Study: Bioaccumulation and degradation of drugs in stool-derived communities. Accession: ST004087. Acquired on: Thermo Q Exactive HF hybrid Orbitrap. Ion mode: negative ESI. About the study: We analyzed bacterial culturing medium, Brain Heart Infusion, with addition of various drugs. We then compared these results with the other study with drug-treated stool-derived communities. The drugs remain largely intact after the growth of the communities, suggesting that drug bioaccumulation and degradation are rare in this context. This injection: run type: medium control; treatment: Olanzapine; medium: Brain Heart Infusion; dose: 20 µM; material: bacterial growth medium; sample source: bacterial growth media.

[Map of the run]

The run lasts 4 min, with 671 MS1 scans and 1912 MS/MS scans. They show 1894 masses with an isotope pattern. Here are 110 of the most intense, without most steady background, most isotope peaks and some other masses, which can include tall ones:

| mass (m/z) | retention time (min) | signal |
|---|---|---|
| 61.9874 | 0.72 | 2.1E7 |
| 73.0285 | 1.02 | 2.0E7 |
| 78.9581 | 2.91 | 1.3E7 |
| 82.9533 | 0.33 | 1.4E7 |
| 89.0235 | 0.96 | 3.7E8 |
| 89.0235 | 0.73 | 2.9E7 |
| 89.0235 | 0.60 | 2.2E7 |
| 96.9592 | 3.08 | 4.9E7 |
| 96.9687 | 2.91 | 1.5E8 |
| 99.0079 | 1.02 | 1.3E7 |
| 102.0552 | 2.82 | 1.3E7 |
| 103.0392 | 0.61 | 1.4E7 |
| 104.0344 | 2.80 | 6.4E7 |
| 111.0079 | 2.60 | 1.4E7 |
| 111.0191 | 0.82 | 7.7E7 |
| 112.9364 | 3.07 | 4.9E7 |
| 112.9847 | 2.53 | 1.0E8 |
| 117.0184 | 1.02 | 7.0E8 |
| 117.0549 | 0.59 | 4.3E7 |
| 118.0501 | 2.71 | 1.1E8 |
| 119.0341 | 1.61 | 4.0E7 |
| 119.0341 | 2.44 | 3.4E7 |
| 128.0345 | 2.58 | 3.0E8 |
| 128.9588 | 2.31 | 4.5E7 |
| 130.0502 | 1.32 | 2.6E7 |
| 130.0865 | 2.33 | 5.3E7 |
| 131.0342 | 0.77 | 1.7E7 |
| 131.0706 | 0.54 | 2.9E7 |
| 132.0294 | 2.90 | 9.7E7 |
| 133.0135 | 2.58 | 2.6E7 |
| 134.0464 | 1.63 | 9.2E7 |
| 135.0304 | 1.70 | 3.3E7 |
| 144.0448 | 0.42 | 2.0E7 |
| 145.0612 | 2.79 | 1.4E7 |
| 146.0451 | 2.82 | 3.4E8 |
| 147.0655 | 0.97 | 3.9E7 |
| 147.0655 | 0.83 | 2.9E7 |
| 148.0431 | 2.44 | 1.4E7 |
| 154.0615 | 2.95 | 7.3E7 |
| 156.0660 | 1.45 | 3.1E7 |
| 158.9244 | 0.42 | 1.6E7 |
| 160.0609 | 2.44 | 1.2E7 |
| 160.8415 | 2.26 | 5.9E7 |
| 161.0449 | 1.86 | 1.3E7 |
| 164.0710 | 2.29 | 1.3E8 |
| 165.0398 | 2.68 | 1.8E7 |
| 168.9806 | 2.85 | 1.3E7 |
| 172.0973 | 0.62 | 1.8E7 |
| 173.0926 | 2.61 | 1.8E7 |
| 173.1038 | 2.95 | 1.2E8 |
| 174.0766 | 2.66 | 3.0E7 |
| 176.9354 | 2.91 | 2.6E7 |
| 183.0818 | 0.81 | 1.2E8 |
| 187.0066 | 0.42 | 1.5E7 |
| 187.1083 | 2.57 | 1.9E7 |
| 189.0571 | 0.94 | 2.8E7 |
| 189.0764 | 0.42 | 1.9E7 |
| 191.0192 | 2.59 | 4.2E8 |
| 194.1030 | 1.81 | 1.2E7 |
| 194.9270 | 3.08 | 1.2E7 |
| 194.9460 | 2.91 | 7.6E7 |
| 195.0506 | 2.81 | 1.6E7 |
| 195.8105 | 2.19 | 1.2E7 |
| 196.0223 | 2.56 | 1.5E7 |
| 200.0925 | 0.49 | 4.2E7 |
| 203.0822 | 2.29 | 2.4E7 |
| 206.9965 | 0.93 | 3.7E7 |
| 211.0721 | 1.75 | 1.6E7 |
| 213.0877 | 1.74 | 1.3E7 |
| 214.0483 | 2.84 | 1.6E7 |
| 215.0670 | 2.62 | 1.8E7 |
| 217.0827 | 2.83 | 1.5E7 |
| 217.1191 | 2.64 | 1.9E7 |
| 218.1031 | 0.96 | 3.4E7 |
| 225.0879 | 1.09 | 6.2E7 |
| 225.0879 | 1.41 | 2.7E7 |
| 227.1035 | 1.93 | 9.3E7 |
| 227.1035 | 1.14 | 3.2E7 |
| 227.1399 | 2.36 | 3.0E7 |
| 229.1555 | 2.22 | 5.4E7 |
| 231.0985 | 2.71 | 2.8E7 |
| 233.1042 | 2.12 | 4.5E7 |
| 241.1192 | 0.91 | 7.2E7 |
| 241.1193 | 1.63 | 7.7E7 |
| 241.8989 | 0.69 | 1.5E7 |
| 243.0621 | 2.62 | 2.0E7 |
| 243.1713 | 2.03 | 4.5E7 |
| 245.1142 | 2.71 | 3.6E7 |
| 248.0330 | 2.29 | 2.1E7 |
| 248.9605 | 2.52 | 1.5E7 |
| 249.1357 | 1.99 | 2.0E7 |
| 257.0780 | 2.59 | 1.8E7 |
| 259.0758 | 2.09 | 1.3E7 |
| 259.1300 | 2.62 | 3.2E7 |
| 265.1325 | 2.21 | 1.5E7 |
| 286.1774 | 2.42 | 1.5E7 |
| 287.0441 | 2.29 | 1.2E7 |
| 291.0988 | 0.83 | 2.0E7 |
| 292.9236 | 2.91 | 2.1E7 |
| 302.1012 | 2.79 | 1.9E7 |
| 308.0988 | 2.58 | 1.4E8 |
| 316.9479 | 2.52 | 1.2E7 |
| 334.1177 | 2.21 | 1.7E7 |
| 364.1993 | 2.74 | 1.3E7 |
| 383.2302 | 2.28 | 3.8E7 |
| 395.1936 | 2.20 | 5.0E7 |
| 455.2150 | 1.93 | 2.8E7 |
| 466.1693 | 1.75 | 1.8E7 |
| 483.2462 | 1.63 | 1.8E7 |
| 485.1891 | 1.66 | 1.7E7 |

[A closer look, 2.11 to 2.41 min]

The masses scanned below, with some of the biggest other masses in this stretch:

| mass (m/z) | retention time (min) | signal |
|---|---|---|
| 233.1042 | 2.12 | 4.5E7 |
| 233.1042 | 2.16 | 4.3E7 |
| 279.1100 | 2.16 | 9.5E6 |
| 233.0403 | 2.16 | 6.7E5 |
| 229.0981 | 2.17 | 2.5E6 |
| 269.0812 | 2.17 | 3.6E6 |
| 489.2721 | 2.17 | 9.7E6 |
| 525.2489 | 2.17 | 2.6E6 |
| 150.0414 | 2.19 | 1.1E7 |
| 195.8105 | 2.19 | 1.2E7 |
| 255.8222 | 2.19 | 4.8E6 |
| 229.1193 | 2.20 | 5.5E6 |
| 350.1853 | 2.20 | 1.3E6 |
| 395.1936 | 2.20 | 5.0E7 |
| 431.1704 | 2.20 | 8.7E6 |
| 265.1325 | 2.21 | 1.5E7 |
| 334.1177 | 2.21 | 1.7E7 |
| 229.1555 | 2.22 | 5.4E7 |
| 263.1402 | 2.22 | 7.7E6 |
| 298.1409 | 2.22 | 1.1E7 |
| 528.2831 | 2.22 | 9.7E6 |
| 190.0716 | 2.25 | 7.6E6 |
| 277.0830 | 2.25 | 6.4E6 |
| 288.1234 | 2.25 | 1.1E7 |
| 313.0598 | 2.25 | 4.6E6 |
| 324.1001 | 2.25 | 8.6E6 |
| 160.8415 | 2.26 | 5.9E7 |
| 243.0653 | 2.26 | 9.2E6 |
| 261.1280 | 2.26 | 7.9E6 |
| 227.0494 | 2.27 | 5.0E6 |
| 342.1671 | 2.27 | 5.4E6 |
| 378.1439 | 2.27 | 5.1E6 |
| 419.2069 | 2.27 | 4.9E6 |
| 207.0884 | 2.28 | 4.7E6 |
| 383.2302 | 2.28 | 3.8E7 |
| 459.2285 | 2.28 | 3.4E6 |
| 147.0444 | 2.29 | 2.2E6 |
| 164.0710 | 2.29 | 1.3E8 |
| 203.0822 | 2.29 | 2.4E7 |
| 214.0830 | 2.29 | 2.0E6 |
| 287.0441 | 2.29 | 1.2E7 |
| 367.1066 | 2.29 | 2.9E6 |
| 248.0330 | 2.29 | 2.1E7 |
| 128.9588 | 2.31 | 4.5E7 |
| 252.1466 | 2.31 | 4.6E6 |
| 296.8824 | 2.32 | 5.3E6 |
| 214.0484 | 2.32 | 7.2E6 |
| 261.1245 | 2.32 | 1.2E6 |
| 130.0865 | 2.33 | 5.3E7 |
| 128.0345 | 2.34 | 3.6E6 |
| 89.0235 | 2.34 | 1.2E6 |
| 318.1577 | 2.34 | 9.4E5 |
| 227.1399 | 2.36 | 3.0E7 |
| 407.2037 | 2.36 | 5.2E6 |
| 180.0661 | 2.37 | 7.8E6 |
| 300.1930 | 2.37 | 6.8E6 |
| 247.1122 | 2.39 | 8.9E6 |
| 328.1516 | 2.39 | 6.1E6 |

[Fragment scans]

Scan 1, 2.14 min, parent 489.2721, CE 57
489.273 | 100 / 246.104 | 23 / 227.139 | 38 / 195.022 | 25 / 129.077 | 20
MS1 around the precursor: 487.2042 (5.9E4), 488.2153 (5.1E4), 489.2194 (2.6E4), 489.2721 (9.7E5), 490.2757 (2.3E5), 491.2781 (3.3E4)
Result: Ion C25H37N4O6-, likely [M-H]- of C25H38N4O6; structure open. A better scan would help confirm this.
Possible structures for C25H38N4O6 [M-H]- (probability): tyrosyl-l-valyl-l-prolyl-l-leucine, CC(C)CC(NC(=O)C1CCCN1C(=O)C(NC(=O)C(N)Cc1ccc(O)cc1)C(C)C)C(=O)O 11% | CC(C)CC(NC(=O)C1CCCN1C(=O)C(NC(=O)C(N)Cc1ccccc1)C(C)(C)O)C(=O)O (in silico) 7% | something else 82%
Fragment ions: m/z 129.077 C4H9N4O- | m/z 227.139 C11H19N2O3- | m/z 489.273 C25H37N4O6- precursor

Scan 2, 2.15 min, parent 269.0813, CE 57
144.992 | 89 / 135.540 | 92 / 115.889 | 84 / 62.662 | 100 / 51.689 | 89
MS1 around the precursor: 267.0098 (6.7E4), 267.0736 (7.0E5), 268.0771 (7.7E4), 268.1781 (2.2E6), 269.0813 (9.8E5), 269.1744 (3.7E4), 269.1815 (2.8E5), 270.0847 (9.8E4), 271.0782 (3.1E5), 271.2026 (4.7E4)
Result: Composition C11H14ClN4O2-; not identified further. Another ion of the same compound would help confirm this. Some main peaks are unassigned, so the spectrum may be mixed.

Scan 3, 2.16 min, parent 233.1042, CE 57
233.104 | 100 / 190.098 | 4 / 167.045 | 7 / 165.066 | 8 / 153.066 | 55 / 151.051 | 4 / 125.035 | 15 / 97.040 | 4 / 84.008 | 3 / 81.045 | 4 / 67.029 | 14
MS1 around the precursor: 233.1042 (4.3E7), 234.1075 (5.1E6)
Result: Elutes with scan 2, and the two masses fit one molecule, C11H14N4O2, as [M+Cl]- there and [M-H]- here. Cyclo(his-pro), C11H14N4O2, [M-H]-, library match (level 2). SMILES O=C1NC(Cc2cnc[nH]2)C(=O)N2CCCC12. (Organic acids and derivatives / Carboxylic acids and derivatives).
Fragment ions: m/z 67.029 C3H3N2- (C8H10N2O2 lost) | m/z 81.045 C4H5N2- (*Cc1cnc[nH]1) | m/z 84.008 C3H2NO2- (C8H11N3 lost) | m/z 97.040 C4H5N2O- (C7H8N2O lost) | m/z 125.035 C5H5N2O2- (C6H8N2 lost) | m/z 151.051 C7H7N2O2- (*C1NC(=O)C2CCCN2C1=O) | m/z 153.066 C7H9N2O2- (*C1NC(=O)C2CCCN2C1=O) | m/z 165.066 C8H9N2O2- (*CC1NC(=O)C2CCCN2C1=O) | m/z 190.098 C10H12N3O- (HNCO lost) | m/z 233.104 C11H13N4O2- precursor

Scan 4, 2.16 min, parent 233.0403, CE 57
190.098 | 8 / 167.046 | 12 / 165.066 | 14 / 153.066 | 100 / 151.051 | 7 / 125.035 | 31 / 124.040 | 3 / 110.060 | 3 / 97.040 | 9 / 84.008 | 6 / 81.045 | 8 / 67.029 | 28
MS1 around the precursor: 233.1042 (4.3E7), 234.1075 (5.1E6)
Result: Ion formula probably C8H11N2O4S-. What was isolated is the M+2 isotope of that ion. The spectrum may be mixed.

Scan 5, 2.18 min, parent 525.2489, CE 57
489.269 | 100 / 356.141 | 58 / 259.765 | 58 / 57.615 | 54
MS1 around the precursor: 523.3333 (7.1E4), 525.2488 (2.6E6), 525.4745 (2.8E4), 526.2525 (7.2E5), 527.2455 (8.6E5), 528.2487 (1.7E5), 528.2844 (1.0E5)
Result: Appears at about the same time as scan 1, and the two masses fit one molecule, C25H38N4O6, as [M-H]- there and [M+Cl]- here. So this ion is probably C25H38ClN4O6-.
Fragment ions: m/z 489.269 C25H37N4O6- (HCl lost)

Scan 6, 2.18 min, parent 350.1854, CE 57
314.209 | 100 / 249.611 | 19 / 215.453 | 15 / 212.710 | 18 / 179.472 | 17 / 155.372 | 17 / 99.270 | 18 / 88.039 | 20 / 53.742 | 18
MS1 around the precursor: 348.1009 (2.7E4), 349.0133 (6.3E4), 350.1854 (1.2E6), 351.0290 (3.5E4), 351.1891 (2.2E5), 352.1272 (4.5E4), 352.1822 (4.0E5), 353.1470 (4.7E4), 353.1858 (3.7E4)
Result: Ion formula probably C15H29ClN3O4-. A better scan would help confirm this. Some main peaks are unassigned, so the spectrum may be mixed.

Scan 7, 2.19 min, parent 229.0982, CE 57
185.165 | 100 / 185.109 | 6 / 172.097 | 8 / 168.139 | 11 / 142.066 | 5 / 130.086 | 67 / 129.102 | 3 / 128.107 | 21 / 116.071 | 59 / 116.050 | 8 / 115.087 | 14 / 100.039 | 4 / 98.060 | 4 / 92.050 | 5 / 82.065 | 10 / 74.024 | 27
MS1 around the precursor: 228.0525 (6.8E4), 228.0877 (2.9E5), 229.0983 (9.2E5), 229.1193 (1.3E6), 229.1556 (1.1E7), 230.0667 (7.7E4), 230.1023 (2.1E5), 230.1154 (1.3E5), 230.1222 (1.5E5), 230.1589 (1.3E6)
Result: Composition C13H13N2O2-; not identified further. A better scan would help confirm this. The spectrum may be mixed.

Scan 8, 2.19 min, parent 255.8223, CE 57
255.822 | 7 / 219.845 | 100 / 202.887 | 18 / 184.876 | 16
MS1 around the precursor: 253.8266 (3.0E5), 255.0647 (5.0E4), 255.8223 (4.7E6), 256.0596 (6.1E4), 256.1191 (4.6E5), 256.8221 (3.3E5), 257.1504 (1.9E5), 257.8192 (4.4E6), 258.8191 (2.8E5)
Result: Likely inorganic or metal-containing ion.

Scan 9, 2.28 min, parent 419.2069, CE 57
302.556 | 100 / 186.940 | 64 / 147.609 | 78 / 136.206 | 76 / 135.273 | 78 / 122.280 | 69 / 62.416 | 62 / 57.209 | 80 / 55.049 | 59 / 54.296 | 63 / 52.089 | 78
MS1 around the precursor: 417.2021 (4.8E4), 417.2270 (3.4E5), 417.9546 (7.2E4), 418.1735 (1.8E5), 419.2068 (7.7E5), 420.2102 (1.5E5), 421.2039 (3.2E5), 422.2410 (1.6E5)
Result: Composition C18H32ClN4O5-; not identified further. Another ion of the same compound would help confirm this. Some main peaks are unassigned, so the spectrum may be mixed.

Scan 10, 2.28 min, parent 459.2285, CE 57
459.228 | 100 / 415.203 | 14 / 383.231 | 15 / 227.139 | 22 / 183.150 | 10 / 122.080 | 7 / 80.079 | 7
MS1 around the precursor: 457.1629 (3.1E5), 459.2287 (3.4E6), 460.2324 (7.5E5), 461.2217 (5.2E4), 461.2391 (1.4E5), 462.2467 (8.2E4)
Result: Ion C20H35N4O6S-, likely [M-H]- of C20H36N4O6S; structure open. A better scan would help confirm this.
Fragment ions: m/z 183.150 C10H19N2O- | m/z 227.139 C11H19N2O3- | m/z 459.228 C20H35N4O6S- precursor

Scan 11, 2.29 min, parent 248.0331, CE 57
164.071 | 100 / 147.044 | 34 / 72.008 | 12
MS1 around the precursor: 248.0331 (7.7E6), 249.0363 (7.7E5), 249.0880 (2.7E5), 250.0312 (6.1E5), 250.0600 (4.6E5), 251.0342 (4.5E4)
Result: Ranked ion formulas (unconfirmed): C9H11ClNO5- 0.24.

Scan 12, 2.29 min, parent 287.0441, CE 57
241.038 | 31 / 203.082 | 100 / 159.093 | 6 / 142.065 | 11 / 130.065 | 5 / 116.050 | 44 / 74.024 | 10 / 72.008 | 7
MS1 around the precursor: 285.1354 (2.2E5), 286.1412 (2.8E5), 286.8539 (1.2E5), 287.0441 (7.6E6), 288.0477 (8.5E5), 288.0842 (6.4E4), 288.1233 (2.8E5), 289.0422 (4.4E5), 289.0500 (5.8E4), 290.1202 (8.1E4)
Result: Ranked ion formulas (unconfirmed): C11H12ClN2O5- 0.33. Mass differences fit CH2O2 to 241.038.

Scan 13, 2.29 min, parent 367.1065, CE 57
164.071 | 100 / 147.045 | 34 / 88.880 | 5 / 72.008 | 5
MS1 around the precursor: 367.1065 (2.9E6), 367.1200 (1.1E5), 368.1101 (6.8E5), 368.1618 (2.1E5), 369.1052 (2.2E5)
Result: Ion formula probably C17H19O9-. A better scan would help confirm this. Some main peaks are unassigned, so the spectrum may be mixed.

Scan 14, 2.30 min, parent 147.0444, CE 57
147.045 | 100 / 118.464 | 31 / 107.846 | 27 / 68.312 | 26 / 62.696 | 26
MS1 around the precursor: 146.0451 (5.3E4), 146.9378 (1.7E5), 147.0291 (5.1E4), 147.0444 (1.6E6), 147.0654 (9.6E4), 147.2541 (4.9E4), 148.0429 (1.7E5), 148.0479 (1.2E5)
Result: Appears at about the same time as scan 13, whose fragments include this mass, so it may be a piece formed before the scan. Without that clue: Composition C9H7O2-; not identified further. Possibly formed in the source. Some main peaks are unassigned, so the spectrum may be mixed.

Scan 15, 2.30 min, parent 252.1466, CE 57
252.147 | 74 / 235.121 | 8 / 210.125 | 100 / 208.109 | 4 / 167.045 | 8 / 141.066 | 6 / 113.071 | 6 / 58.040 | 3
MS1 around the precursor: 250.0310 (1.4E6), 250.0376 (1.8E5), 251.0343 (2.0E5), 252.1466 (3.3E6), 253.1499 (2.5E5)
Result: Tentatively Verpacamide A, NC(N)=NCCCC1NC(=O)C2CCCN2C1=O or a related isomer (C11H19N5O2, [M-H]-). Class: Carboxylic acids and derivatives.
Fragment ions: m/z 113.071 C5H9N2O- (C6H9N3O lost) | m/z 141.066 C6H9N2O2- (C5H9N3 lost) | m/z 210.125 C10H16N3O2- (CH2N2 lost) | m/z 252.147 C11H18N5O2- precursor

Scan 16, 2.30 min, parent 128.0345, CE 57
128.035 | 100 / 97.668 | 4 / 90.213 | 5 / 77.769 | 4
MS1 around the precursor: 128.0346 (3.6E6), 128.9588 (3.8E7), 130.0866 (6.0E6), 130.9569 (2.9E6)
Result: Ion formula probably C5H6NO3-. Possibly formed in the source.

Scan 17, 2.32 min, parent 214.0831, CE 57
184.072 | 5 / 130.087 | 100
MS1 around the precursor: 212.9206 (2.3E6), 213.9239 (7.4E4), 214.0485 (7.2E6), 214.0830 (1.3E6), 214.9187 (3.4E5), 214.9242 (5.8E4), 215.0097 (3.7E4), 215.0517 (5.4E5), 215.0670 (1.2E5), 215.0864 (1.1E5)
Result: Ion formula probably C8H12N3O4-. The spectrum may be mixed.
Fragment ions: m/z 130.087 C6H12NO2- (C2N2O2 lost) | m/z 184.072 C7H10N3O3- (CH2O lost)

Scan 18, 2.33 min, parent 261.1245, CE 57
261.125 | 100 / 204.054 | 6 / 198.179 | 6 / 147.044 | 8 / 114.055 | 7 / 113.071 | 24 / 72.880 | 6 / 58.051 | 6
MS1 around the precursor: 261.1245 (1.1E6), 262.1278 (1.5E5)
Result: Tentatively Prolylyphenylalanine, O=C(O)C(Cc1ccccc1)NC(=O)C1CCCN1 or a related isomer (C14H18N2O3, [M-H]-). Class: Carboxylic acids and derivatives.
Fragment ions: m/z 113.071 C5H9N2O- (C9H8O2 lost) | m/z 114.055 C5H8NO2- (C9H9NO lost) | m/z 147.044 C9H7O2- (C5H10N2O lost) | m/z 261.125 C14H17N2O3- precursor

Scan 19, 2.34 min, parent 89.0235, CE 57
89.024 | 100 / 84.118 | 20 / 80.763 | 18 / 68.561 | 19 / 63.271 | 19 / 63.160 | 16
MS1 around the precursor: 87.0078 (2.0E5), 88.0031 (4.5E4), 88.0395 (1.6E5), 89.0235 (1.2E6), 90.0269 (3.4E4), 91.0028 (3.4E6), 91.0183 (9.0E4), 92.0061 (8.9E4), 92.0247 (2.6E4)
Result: Composition C3H5O3-; not identified further. A better scan would help confirm this.

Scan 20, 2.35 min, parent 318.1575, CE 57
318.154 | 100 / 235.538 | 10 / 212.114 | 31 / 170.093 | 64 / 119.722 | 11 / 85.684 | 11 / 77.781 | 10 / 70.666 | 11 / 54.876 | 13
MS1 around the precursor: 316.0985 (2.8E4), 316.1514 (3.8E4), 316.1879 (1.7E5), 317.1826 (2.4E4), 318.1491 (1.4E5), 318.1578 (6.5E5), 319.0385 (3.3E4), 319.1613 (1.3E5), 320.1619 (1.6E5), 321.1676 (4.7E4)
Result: Likely N=C(N)NCCCC1NC(=O)C(Cc2ccc(O)cc2)NC1=O or a close isomer (C15H21N5O3, [M-H]-). Class: Carboxylic acids and derivatives.
Fragment ions: m/z 170.093 C7H12N3O2- (C8H8N2O lost) | m/z 212.114 C8H14N5O2- (C7H6O lost) | m/z 318.154 C15H20N5O3- precursor

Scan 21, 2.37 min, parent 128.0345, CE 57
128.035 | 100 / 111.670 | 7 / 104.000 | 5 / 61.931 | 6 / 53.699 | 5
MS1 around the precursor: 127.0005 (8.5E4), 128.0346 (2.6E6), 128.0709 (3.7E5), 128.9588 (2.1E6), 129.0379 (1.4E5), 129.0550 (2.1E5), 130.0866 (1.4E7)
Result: Ion formula probably C5H6NO3-. A better scan would help confirm this.

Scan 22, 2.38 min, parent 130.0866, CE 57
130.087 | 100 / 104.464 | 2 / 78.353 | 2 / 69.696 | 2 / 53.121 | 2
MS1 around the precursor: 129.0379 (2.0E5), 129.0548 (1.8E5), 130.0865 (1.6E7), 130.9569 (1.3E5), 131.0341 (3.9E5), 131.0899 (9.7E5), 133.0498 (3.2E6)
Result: Ion formula probably C6H12NO2-. A better scan would help confirm this.

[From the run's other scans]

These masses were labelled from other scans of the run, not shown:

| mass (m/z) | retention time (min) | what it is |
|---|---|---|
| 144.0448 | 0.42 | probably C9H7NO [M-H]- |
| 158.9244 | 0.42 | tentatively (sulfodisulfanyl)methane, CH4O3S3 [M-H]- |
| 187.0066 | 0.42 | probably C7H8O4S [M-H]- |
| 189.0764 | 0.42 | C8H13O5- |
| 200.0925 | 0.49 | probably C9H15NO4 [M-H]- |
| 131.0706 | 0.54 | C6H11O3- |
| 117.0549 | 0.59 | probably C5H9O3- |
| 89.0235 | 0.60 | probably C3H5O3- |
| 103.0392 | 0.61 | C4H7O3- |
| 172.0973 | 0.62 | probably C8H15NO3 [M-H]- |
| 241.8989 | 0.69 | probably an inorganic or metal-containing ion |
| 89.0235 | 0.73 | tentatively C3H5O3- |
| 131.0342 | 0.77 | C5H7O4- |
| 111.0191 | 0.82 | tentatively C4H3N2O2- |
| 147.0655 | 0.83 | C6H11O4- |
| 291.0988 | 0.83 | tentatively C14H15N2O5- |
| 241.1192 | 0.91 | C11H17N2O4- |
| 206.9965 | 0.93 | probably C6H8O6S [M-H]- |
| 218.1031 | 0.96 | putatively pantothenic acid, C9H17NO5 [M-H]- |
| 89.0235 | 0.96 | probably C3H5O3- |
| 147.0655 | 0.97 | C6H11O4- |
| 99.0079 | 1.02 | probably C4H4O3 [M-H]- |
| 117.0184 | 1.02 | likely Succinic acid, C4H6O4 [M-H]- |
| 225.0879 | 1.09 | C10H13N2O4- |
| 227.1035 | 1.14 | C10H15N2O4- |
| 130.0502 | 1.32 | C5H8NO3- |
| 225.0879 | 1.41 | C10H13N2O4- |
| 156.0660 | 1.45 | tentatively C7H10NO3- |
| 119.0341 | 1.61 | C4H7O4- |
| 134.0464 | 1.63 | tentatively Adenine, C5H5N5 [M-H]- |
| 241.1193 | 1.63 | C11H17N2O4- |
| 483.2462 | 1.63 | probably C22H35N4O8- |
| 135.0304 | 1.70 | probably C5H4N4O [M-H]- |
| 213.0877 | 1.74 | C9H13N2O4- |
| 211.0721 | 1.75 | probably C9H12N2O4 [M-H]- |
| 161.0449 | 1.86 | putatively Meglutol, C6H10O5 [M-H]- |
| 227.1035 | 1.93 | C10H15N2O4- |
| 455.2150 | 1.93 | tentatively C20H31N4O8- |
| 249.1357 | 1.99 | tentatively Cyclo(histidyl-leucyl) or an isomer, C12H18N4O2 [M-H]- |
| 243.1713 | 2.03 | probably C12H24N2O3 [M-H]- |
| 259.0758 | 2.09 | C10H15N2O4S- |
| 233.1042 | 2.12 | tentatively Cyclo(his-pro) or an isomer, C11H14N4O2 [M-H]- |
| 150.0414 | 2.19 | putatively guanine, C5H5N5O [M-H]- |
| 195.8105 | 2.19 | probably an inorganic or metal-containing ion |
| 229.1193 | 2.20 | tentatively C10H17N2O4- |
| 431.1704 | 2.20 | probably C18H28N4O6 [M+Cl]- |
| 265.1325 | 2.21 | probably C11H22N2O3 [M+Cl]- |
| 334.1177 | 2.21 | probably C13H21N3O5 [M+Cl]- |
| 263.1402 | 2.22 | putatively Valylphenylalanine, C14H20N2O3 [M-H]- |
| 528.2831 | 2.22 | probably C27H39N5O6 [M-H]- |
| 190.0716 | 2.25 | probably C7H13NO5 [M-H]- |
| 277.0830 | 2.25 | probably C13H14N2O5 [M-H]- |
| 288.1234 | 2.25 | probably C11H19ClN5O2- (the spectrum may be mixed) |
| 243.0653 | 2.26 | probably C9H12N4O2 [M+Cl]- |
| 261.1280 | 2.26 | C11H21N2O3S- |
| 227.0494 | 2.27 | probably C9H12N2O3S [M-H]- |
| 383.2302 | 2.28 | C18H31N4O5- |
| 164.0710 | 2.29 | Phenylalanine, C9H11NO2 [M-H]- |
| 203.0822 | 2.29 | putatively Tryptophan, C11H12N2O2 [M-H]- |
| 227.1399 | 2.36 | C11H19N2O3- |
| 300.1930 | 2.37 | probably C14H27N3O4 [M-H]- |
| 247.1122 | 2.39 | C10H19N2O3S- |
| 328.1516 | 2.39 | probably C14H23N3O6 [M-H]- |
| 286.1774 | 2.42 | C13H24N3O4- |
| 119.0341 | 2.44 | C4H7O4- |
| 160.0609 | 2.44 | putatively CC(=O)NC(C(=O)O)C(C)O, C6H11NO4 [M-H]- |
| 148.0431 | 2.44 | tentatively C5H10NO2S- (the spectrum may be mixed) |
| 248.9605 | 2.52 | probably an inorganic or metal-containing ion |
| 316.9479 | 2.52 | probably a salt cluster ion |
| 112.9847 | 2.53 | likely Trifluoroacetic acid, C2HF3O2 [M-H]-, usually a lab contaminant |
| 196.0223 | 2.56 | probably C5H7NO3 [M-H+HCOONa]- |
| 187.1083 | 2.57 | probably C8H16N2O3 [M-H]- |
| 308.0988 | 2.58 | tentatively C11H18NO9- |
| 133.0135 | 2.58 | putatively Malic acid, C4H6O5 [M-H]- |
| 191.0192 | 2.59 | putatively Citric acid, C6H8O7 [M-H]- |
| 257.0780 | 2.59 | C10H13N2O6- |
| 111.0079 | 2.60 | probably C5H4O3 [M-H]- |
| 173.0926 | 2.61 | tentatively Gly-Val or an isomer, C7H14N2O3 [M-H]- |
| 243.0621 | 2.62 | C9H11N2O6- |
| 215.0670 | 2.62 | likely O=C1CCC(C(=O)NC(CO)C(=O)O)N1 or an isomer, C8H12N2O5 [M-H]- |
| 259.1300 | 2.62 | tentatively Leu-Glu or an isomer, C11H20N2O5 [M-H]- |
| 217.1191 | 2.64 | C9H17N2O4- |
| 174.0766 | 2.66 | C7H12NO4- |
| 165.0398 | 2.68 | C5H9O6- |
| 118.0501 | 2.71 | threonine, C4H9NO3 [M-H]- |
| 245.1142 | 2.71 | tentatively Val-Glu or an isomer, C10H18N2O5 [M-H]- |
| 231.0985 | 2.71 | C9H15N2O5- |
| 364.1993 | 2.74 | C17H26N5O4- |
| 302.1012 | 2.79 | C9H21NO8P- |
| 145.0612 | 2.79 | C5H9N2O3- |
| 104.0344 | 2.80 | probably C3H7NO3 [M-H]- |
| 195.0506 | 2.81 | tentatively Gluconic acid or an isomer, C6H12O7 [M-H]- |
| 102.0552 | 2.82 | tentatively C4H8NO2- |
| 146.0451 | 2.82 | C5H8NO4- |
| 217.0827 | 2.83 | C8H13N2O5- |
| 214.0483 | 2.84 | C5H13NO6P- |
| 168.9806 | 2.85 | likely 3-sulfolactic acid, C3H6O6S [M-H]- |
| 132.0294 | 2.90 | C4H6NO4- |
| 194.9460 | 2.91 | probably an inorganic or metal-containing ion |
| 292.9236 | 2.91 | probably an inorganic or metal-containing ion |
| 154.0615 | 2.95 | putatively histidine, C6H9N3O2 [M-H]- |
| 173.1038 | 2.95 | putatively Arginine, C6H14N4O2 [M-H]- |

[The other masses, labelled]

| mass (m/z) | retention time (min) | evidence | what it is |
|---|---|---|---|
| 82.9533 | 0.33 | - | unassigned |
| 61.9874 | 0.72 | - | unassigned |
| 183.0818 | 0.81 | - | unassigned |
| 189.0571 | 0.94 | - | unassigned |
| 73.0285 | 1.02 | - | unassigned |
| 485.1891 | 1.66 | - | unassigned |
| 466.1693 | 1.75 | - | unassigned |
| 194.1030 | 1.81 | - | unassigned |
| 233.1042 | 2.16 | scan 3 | putatively Cyclo(his-pro), C11H14N4O2 [M-H]- |
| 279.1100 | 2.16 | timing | probably [M+HCOO]- of the molecule that gives 233.1042 (putatively Cyclo(his-pro)) |
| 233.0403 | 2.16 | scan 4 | perhaps an isotope peak of C8H11N2O4S- |
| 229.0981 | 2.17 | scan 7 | probably C13H13N2O2- (the spectrum may be mixed) |
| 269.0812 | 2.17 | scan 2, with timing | probably [M+Cl]- of the molecule that gives 233.1042 (putatively Cyclo(his-pro)) |
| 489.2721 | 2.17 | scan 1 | probably C25H38N4O6 [M-H]- |
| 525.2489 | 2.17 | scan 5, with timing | probably [M+Cl]- of the molecule that gives 489.2721 (C25H38N4O6) |
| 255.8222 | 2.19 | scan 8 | probably an inorganic or metal-containing ion |
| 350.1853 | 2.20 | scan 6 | tentatively C15H29ClN3O4- (the spectrum may be mixed) |
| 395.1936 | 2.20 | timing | probably [M-H]- of the molecule that gives 431.1704 (C18H28N4O6) |
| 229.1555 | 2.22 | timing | probably [M-H]- of the molecule that gives 265.1325 (C11H22N2O3) |
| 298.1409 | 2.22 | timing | probably [M-H]- of the molecule that gives 334.1177 (C13H21N3O5) |
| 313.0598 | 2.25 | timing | probably [M+Cl]- of the molecule that gives 277.0830 (C13H14N2O5) |
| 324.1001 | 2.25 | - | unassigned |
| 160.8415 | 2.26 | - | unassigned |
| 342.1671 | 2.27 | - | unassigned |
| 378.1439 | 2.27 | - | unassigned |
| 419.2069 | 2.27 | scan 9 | probably C18H32ClN4O5- (the spectrum may be mixed) |
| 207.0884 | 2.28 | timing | probably [M-H]- of the molecule that gives 243.0653 (C9H12N4O2) |
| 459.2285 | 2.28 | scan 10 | probably C20H36N4O6S [M-H]- |
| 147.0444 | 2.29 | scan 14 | probably C9H7O2- (the spectrum may be mixed) |
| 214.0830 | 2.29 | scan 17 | tentatively C8H12N3O4- (the spectrum may be mixed) |
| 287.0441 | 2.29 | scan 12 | unassigned |
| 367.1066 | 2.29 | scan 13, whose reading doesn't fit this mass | unassigned |
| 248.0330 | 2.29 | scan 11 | unassigned |
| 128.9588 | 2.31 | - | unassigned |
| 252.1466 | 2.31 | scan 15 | tentatively Verpacamide A or an isomer, C11H19N5O2 [M-H]- |
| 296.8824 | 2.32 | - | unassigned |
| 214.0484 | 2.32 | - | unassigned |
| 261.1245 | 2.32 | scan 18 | tentatively Prolylyphenylalanine or an isomer, C14H18N2O3 [M-H]- |
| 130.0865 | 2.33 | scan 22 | tentatively C6H12NO2- |
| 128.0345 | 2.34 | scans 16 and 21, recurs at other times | tentatively C5H6NO3- (perhaps background, or a peak's tail) |
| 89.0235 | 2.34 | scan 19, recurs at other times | probably C3H5O3- (perhaps background, or a peak's tail) |
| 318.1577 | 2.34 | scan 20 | likely N=C(N)NCCCC1NC(=O)C(Cc2ccc(O)cc2)NC1=O or an isomer, C15H21N5O3 [M-H]- |
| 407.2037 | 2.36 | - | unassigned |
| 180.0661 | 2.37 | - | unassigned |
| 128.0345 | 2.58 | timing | probably [M-H]- of the molecule that gives 196.0223 (C5H7NO3) |
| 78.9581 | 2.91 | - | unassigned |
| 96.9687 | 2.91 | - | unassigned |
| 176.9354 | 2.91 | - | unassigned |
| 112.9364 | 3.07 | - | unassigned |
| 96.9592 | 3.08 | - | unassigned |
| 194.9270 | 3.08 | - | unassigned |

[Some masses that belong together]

- At 2.16 min, 3 masses probably come from one molecule, putatively Cyclo(his-pro) (C11H14N4O2): 233.1042 [M-H]-, 279.1100 [M+HCOO]- and 269.0812 [M+Cl]-.
- At 2.17 min, 2 masses probably come from one molecule, C25H38N4O6: 489.2721 [M-H]- and 525.2489 [M+Cl]-.
- At 2.20 min, 2 masses probably come from one molecule, C18H28N4O6: 431.1704 [M+Cl]- and 395.1936 [M-H]-.
- At 2.21 min, 2 masses probably come from one molecule, C13H21N3O5: 334.1177 [M+Cl]- and 298.1409 [M-H]-.
- At 2.21 min, 2 masses probably come from one molecule, C11H22N2O3: 265.1325 [M+Cl]- and 229.1555 [M-H]-.
- At 2.25 min, 2 masses probably come from one molecule, C13H14N2O5: 277.0830 [M-H]- and 313.0598 [M+Cl]-.
- At 2.26 min, 2 masses probably come from one molecule, C9H12N4O2: 243.0653 [M+Cl]- and 207.0884 [M-H]-.
- At 2.56 min, 2 masses probably come from one molecule, C5H7NO3: 196.0223 [M-H+HCOONa]- and 128.0345 [M-H]-.